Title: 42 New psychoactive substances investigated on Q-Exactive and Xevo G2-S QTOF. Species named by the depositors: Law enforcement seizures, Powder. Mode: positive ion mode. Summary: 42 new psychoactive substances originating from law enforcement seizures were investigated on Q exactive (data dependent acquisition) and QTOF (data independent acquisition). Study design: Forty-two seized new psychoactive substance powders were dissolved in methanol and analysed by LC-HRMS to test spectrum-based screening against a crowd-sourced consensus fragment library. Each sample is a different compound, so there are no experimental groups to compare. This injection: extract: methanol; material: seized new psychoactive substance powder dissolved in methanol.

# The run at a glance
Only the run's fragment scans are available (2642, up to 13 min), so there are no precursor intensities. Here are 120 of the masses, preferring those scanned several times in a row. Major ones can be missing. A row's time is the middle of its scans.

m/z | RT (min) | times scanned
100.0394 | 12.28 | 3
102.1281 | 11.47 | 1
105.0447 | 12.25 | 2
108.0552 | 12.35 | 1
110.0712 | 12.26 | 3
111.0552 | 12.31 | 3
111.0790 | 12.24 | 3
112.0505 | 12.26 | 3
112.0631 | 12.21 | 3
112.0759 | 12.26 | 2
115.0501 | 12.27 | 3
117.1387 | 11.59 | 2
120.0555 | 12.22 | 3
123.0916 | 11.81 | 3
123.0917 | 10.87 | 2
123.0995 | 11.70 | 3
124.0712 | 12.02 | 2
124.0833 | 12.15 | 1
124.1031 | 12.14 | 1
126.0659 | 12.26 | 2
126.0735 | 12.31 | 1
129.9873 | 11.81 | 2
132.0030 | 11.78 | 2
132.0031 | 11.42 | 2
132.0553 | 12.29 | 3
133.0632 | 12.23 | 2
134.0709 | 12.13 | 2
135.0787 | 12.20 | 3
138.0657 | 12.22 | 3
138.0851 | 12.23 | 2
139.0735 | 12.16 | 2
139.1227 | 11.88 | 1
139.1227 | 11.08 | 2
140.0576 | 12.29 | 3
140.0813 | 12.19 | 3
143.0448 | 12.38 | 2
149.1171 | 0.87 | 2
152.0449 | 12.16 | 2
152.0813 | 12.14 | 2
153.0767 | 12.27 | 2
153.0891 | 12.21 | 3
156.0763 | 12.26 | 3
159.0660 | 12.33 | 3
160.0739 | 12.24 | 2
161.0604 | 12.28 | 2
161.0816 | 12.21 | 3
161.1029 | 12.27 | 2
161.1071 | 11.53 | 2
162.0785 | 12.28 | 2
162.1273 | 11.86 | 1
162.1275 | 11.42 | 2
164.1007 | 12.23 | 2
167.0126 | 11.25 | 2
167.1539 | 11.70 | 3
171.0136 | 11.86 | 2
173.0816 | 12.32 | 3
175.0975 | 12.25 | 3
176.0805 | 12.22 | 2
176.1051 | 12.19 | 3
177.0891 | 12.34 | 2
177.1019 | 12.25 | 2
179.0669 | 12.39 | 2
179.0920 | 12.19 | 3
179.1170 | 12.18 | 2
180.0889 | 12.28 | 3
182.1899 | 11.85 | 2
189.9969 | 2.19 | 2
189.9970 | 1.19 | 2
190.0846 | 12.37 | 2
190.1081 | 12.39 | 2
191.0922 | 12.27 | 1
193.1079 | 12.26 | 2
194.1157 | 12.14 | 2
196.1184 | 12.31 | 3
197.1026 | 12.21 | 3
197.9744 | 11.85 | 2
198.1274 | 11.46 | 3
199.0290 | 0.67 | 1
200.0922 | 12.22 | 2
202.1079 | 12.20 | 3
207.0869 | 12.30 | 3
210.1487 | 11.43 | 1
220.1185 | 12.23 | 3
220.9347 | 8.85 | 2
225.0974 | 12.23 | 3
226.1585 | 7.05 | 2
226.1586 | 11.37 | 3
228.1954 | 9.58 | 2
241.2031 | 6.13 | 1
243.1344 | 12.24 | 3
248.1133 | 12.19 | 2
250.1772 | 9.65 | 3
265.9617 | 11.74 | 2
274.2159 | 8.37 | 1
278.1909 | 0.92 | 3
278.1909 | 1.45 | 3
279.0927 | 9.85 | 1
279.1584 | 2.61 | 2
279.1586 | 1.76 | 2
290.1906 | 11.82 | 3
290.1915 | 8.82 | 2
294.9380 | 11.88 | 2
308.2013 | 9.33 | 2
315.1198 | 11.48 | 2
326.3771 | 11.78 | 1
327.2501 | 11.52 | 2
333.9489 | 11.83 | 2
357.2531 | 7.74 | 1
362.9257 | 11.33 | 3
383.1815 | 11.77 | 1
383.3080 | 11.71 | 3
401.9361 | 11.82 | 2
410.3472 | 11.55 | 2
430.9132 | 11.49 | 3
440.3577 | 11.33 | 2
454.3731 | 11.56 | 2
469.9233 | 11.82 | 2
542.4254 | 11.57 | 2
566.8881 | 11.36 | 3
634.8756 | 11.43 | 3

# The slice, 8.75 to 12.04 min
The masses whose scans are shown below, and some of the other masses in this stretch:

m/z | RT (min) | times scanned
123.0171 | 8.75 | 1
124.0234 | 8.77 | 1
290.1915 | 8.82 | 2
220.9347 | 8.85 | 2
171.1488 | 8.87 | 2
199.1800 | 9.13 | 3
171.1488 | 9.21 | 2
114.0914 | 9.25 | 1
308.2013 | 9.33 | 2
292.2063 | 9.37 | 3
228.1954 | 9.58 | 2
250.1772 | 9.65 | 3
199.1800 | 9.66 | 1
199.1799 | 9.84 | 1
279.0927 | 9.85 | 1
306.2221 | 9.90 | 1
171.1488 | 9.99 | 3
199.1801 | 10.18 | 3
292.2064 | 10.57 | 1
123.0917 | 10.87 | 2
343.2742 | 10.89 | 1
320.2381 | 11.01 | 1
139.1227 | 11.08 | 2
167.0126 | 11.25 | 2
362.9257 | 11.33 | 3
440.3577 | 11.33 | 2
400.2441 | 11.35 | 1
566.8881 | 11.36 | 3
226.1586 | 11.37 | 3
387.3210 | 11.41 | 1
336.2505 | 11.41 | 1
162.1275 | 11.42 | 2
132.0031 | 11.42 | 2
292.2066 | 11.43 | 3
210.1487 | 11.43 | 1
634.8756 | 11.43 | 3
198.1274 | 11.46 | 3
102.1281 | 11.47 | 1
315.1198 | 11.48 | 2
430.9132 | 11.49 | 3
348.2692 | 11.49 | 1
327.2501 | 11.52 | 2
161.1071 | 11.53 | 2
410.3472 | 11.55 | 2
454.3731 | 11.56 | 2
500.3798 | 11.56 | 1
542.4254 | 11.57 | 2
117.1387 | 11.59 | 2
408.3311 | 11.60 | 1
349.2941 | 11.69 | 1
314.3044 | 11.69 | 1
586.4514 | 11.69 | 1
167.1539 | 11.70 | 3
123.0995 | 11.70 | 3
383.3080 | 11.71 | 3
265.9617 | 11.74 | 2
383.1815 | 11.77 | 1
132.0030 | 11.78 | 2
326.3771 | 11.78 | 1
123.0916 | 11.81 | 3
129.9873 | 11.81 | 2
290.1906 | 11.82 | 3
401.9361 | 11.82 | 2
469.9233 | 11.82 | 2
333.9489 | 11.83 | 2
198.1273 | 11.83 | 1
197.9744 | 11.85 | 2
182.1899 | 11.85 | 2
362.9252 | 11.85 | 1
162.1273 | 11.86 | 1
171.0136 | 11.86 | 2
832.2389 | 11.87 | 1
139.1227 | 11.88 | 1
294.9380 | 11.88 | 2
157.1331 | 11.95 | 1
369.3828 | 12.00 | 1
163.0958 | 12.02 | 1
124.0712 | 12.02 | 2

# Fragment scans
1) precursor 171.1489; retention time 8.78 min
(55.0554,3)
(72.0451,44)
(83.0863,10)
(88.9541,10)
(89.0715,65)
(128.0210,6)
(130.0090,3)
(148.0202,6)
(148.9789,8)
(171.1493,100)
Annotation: Likely formula C9H18N2O ([M+H]+, ion C9H19N2O+).
Peak assignments:
  171.1493 = precursor
  89.0715 = C3H9N2O+
  83.0863 = C6H11+
  72.0451 = C3H6NO+
  55.0554 = C4H7+
Chance of each structure for C9H18N2O [M+H]+:
  0.49 3-Cyclohexyl-1,1-dimethylurea, CN(C)C(=O)NC1CCCCC1
  0.51 something else

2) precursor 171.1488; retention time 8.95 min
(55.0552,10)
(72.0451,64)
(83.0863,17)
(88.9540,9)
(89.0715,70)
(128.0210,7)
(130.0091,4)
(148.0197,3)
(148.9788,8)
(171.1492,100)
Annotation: Likely formula C9H18N2O ([M+H]+, ion C9H19N2O+).
Peak assignments:
  171.1492 = precursor
  89.0715 = C3H9N2O+
  83.0863 = C6H11+
  72.0451 = C3H6NO+
  55.0552 = C4H7+
Chance of each structure for C9H18N2O [M+H]+:
  0.50 3-Cyclohexyl-1,1-dimethylurea, CN(C)C(=O)NC1CCCCC1
  0.50 something else

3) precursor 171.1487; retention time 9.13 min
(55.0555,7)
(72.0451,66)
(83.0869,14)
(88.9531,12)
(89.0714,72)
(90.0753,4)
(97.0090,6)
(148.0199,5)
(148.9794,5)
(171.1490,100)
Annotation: Likely formula C9H18N2O ([M+H]+, ion C9H19N2O+).
Peak assignments:
  171.1490 = precursor
  89.0714 = C3H9N2O+
  83.0869 = C6H11+
  72.0451 = C3H6NO+
  55.0555 = C4H7+
Chance of each structure for C9H18N2O [M+H]+:
  0.50 3-Cyclohexyl-1,1-dimethylurea, CN(C)C(=O)NC1CCCCC1
  0.50 something else

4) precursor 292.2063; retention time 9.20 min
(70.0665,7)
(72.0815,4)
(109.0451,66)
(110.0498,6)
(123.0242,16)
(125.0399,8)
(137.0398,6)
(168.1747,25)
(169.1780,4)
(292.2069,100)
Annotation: Tentatively 1-(4-fluorophenyl)-2-pyrrolidin-1-yloctan-1-one, CCCCCCC(C(=O)c1ccc(F)cc1)N1CCCC1 (C18H26FNO, [M+H]+).
Peak assignments:
  292.2069 = precursor
  168.1747 = C11H22N+
  109.0451 = C7H6F+
  72.0815 = C4H10N+
  70.0665 = C4H8N+
Chance of each structure for C18H26FNO [M+H]+:
  0.58 1-(4-fluorophenyl)-2-pyrrolidin-1-yloctan-1-one, CCCCCCC(C(=O)c1ccc(F)cc1)N1CCCC1
  0.42 something else

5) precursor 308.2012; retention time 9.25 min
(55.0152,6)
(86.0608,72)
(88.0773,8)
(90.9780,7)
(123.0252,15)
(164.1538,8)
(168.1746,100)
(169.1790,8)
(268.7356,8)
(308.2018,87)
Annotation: Ranked ion formulas (unconfirmed): C21H26NO+ 0.88. If right, neutral C21H25NO, [M+H]+. Under C21H26NO+: fragment formulas: 88.0773 C4H10NO+, 86.0608 C4H8NO+. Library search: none.

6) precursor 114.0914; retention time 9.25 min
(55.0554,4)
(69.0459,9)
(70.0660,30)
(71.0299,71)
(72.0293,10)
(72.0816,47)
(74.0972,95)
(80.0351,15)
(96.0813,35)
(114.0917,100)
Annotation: Likely formula C6H11NO ([M+H]+, ion C6H12NO+).
Peak assignments:
  114.0917 = precursor
  96.0813 = C6H10N+
  72.0816 = C4H10N+
  70.0660 = C4H8N+
  55.0554 = C4H7+
Chance of each structure for C6H11NO [M+H]+:
  0.39 Caprolactam, OC1=NCCCCC1
  0.03 azepan-4-one, O=C1CCCNCC1
  0.03 2-Acetylpyrrolidine, CC(=O)C1CCCN1
  0.55 something else

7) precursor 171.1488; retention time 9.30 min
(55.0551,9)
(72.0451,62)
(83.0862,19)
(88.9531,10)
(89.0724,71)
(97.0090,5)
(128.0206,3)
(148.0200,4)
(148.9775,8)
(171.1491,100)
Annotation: Likely formula C9H18N2O ([M+H]+, ion C9H19N2O+).
Peak assignments:
  171.1491 = precursor
  89.0724 = C3H9N2O+
  83.0862 = C6H11+
  72.0451 = C3H6NO+
  55.0551 = C4H7+
Chance of each structure for C9H18N2O [M+H]+:
  0.50 3-Cyclohexyl-1,1-dimethylurea, CN(C)C(=O)NC1CCCCC1
  0.50 something else

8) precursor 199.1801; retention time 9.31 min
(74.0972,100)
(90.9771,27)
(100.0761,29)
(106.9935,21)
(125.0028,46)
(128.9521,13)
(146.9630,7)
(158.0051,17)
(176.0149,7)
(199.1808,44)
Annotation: Likely formula C11H22N2O ([M+H]+, ion C11H23N2O+). Likely class: Organic carbonic acids and derivatives.
Peak assignments:
  199.1808 = precursor
  100.0761 = C5H10NO+
  74.0972 = C4H12N+
Chance of each structure for C11H22N2O [M+H]+:
  0.36 3-cyclohexyl-1,1-diethylurea, CCN(CC)C(=O)NC1CCCCC1
  0.64 something else

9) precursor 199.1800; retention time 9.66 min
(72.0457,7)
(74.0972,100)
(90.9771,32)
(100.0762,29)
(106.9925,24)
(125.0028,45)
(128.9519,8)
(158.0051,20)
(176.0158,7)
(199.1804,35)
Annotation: Likely formula C11H22N2O ([M+H]+, ion C11H23N2O+).
Peak assignments:
  199.1804 = precursor
  100.0762 = C5H10NO+
  74.0972 = C4H12N+
  72.0457 = C3H6NO+
Chance of each structure for C11H22N2O [M+H]+:
  0.36 3-cyclohexyl-1,1-diethylurea, CCN(CC)C(=O)NC1CCCCC1
  0.64 something else

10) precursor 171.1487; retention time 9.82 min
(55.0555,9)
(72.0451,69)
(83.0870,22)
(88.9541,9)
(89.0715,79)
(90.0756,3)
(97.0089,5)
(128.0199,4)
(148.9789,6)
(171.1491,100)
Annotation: Likely formula C9H18N2O ([M+H]+, ion C9H19N2O+).
Peak assignments:
  171.1491 = precursor
  89.0715 = C3H9N2O+
  83.0870 = C6H11+
  72.0451 = C3H6NO+
  55.0555 = C4H7+
Chance of each structure for C9H18N2O [M+H]+:
  0.50 3-Cyclohexyl-1,1-dimethylurea, CN(C)C(=O)NC1CCCCC1
  0.50 something else

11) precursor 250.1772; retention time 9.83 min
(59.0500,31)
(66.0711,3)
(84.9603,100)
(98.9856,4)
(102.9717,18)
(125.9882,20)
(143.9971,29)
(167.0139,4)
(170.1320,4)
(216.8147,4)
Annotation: Best ion formula, uncertain: C13H25NNaO2+. This ion alone may not settle the call. Much of the strong signal is not assigned to this ion.

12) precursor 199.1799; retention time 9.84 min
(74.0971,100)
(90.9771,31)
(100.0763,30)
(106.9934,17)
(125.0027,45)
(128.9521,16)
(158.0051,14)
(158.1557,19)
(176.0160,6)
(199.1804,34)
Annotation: Likely formula C11H22N2O ([M+H]+, ion C11H23N2O+).
Peak assignments:
  199.1804 = precursor
  158.1557 = C9H20NO+
  100.0763 = C5H10NO+
  74.0971 = C4H12N+
Chance of each structure for C11H22N2O [M+H]+:
  0.36 3-cyclohexyl-1,1-diethylurea, CCN(CC)C(=O)NC1CCCCC1
  0.64 something else

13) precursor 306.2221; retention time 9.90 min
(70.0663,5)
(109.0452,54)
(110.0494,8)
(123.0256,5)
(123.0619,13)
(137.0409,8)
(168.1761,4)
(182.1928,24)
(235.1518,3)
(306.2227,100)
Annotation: Fragments with one fitting formula: 168.1761 C11H22N+, 70.0663 C4H8N+. Formula: undetermined. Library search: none.

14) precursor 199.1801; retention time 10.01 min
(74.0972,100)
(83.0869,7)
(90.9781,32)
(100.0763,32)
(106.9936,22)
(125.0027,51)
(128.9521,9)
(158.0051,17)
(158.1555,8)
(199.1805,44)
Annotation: Likely formula C11H22N2O ([M+H]+, ion C11H23N2O+). Likely class: Organic carbonic acids and derivatives.
Peak assignments:
  199.1805 = precursor
  158.1555 = C9H20NO+
  100.0763 = C5H10NO+
  83.0869 = C6H11+
  74.0972 = C4H12N+
Chance of each structure for C11H22N2O [M+H]+:
  0.36 3-cyclohexyl-1,1-diethylurea, CCN(CC)C(=O)NC1CCCCC1
  0.64 something else

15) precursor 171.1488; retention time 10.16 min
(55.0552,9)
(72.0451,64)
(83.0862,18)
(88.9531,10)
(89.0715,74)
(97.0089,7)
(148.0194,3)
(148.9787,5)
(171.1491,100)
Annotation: Likely formula C9H18N2O ([M+H]+, ion C9H19N2O+).
Peak assignments:
  171.1491 = precursor
  89.0715 = C3H9N2O+
  83.0862 = C6H11+
  72.0451 = C3H6NO+
  55.0552 = C4H7+
Chance of each structure for C9H18N2O [M+H]+:
  0.50 3-Cyclohexyl-1,1-dimethylurea, CN(C)C(=O)NC1CCCCC1
  0.50 something else

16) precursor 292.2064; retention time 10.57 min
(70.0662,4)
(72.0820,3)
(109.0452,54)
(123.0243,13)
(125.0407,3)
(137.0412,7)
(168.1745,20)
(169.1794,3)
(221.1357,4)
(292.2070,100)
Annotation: Tentatively 1-(4-fluorophenyl)-2-pyrrolidin-1-yloctan-1-one, CCCCCCC(C(=O)c1ccc(F)cc1)N1CCCC1 (C18H26FNO, [M+H]+). Likely class: Organooxygen compounds.
Peak assignments:
  292.2070 = precursor
  168.1745 = C11H22N+
  137.0412 = C8H6FO+
  125.0407 = C7H6FO+
  109.0452 = C7H6F+
  72.0820 = C4H10N+
  70.0662 = C4H8N+
Chance of each structure for C18H26FNO [M+H]+:
  0.58 1-(4-fluorophenyl)-2-pyrrolidin-1-yloctan-1-one, CCCCCCC(C(=O)c1ccc(F)cc1)N1CCCC1
  0.42 something else

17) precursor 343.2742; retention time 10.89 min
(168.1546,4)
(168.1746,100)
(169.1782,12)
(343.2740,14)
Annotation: Fragments with one fitting formula: 168.1746 C11H22N+. Ranked ion formulas (unconfirmed): C22H35N2O+ 0.86. If right, neutral C22H34N2O, [M+H]+. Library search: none.

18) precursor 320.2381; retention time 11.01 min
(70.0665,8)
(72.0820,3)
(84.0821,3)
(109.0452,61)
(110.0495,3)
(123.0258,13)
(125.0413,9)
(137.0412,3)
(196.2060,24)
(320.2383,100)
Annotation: Fragments with one fitting formula: 72.0820 C4H10N+, 70.0665 C4H8N+. Formula: undetermined. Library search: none.

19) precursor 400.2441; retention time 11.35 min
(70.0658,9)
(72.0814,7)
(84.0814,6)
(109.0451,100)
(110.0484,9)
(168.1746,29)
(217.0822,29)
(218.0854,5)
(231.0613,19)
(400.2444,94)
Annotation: Fragments with one fitting formula: 168.1746 C11H22N+, 84.0814 C5H10N+, 72.0814 C4H10N+, 70.0658 C4H8N+. Formula: undetermined. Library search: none.

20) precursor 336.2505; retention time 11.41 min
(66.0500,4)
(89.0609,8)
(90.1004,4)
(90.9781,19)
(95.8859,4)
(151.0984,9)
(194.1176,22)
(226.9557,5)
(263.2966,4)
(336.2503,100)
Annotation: Composition C18H35NNaO3+; not identified further. This ion alone may not settle the call.
Peak assignments:
  336.2503 = precursor
  194.1176 = C9H17NNaO2+

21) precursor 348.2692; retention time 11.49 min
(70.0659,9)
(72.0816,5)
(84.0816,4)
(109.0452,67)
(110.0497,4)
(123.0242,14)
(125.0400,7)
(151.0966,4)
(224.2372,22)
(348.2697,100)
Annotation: Fragments with one fitting formula: 84.0816 C5H10N+, 72.0816 C4H10N+, 70.0659 C4H8N+. Formula: undetermined. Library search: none.

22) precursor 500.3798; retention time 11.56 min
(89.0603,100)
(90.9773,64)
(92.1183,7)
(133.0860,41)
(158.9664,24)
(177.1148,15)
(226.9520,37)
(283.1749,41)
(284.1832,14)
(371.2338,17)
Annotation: Likely formula C24H50O9 ([M+NH4]+, ion C24H54NO9+).
Peak assignments:
  283.1749 = C12H27O7+
  133.0860 = C6H13O3+
  89.0603 = C4H9O2+

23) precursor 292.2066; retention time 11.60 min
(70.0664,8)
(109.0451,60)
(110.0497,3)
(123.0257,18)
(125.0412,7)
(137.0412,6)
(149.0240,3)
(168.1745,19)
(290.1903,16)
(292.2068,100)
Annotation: Tentatively 1-(4-fluorophenyl)-2-pyrrolidin-1-yloctan-1-one, CCCCCCC(C(=O)c1ccc(F)cc1)N1CCCC1 (C18H26FNO, [M+H]+). Likely class: Organooxygen compounds.
Peak assignments:
  292.2068 = precursor
  168.1745 = C11H22N+
  137.0412 = C8H6FO+
  125.0412 = C7H6FO+
  123.0257 = C7H4FO+
  109.0451 = C7H6F+
  70.0664 = C4H8N+
Chance of each structure for C18H26FNO [M+H]+:
  0.56 1-(4-fluorophenyl)-2-pyrrolidin-1-yloctan-1-one, CCCCCCC(C(=O)c1ccc(F)cc1)N1CCCC1
  0.44 something else

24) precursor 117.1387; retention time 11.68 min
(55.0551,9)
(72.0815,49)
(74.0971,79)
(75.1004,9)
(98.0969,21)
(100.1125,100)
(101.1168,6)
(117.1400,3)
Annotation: Likely formula C6H16N2 ([M+H]+, ion C6H17N2+). Likely class: Organonitrogen compounds.
Peak assignments:
  117.1400 = precursor
  100.1125 = C6H14N+
  74.0971 = C4H12N+
  72.0815 = C4H10N+
  55.0551 = C4H7+
Chance of each structure for C6H16N2 [M+H]+:
  0.13 N',N'-diethylethane-1,2-diamine, CCN(CC)CCN
  0.87 something else

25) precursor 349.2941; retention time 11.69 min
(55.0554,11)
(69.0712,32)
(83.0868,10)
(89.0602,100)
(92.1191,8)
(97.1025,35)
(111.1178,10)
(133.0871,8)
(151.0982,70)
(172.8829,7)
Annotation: Likely formula C19H40O5 ([M+H]+, ion C19H41O5+).
Peak assignments:
  151.0982 = C6H15O4+
  111.1178 = C8H15+
  97.1025 = C7H13+
  83.0868 = C6H11+
  69.0712 = C5H9+
  55.0554 = C4H7+

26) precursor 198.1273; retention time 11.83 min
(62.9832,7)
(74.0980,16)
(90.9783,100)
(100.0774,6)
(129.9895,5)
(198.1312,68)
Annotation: Fragments with one fitting formula: 100.0774 C5H10NO+, 74.0980 C4H12N+. Formula: undetermined. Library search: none.

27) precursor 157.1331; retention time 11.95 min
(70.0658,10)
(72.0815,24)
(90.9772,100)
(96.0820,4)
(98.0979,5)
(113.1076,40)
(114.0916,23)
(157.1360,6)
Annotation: Best ion formula, uncertain: C8H17N2O+. Much of the strong signal is not assigned to this ion.

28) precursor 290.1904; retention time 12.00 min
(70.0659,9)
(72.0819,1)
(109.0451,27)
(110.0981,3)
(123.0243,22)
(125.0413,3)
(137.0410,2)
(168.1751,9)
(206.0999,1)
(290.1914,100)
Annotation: Fragments with one fitting formula: 168.1751 C11H22N+, 110.0981 C7H12N+, 72.0819 C4H10N+, 70.0659 C4H8N+. Formula: undetermined. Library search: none.

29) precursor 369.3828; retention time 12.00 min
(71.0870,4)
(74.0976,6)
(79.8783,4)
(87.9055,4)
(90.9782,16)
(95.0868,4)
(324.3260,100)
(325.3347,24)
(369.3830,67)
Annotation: Likely Stearamidopropyl dimethylamine, CCCCCCCCCCCCCCCCCC(=O)NCCCN(C)C or a close isomer (C23H48N2O, [M+H]+).
Peak assignments:
  369.3830 = precursor
  324.3260 = C21H42NO+
  74.0976 = C4H12N+
  71.0870 = C5H11+

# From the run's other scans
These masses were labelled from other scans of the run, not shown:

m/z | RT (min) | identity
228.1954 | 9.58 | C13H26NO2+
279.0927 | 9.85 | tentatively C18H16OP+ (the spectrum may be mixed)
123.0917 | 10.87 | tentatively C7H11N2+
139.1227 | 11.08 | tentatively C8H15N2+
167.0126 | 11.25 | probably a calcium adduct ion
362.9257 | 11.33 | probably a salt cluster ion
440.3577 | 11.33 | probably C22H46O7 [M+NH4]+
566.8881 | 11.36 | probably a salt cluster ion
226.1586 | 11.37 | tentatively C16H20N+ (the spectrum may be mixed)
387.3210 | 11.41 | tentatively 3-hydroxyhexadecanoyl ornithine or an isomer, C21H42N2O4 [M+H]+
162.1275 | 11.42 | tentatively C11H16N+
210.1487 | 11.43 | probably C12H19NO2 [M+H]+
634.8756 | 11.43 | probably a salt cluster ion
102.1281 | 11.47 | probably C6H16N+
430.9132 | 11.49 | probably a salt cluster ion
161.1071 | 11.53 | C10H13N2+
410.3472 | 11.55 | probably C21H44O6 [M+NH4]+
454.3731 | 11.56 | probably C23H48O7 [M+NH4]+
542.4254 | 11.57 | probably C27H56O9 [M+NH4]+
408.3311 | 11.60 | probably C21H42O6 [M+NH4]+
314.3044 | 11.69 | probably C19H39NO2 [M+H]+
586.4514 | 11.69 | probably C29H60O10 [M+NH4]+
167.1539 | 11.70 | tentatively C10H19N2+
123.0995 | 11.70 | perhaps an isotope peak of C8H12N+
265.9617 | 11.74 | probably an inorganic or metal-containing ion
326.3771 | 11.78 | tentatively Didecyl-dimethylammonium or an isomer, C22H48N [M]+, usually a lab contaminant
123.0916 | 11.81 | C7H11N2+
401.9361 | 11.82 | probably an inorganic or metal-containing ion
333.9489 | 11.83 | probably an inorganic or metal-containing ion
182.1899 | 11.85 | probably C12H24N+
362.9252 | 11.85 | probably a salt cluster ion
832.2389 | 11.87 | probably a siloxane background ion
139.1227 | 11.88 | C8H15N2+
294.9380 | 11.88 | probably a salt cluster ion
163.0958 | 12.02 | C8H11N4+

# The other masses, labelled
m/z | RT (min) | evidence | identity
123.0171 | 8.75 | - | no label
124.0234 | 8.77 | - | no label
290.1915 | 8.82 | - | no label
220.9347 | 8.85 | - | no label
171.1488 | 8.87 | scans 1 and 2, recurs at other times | probably C9H18N2O [M+H]+ (perhaps background, or a peak's tail)
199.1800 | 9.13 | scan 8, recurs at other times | probably C11H22N2O [M+H]+ (perhaps background, or a peak's tail)
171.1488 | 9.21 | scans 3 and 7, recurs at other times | probably C9H18N2O [M+H]+ (perhaps background, or a peak's tail)
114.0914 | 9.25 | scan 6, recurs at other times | probably C6H11NO [M+H]+ (perhaps background, or a peak's tail)
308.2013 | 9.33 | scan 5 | no label
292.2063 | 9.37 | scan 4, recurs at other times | tentatively 1-(4-fluorophenyl)-2-pyrrolidin-1-yloctan-1-one, C18H26FNO [M+H]+ (perhaps background, or a peak's tail)
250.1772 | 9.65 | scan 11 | tentatively C13H25NNaO2+ (the spectrum may be mixed)
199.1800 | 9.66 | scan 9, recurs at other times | probably C11H22N2O [M+H]+ (perhaps background, or a peak's tail)
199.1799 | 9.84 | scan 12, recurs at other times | probably C11H22N2O [M+H]+ (perhaps background, or a peak's tail)
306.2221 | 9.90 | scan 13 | no label
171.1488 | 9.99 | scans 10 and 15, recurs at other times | probably C9H18N2O [M+H]+ (perhaps background, or a peak's tail)
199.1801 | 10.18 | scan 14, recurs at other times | probably C11H22N2O [M+H]+ (perhaps background, or a peak's tail)
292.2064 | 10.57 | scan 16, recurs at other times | tentatively 1-(4-fluorophenyl)-2-pyrrolidin-1-yloctan-1-one, C18H26FNO [M+H]+ (perhaps background, or a peak's tail)
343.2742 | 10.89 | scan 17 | no label
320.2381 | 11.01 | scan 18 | no label
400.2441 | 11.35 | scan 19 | no label
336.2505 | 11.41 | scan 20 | probably C18H35NNaO3+
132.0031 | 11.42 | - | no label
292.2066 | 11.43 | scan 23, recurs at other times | tentatively 1-(4-fluorophenyl)-2-pyrrolidin-1-yloctan-1-one, C18H26FNO [M+H]+ (perhaps background, or a peak's tail)
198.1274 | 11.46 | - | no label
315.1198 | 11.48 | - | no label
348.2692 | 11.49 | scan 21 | no label
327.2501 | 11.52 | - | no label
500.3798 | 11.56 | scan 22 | probably C24H50O9 [M+NH4]+
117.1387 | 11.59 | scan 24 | probably C6H16N2 [M+H]+
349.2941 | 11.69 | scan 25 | probably C19H40O5 [M+H]+
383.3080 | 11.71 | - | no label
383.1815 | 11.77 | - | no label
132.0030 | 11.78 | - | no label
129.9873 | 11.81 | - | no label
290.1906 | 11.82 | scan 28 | no label
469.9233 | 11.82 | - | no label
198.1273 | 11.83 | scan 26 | no label
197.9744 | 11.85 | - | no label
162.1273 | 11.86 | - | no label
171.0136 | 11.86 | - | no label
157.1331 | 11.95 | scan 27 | tentatively C8H17N2O+ (the spectrum may be mixed)
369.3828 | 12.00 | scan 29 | likely Stearamidopropyl dimethylamine or an isomer, C23H48N2O [M+H]+, usually a lab contaminant
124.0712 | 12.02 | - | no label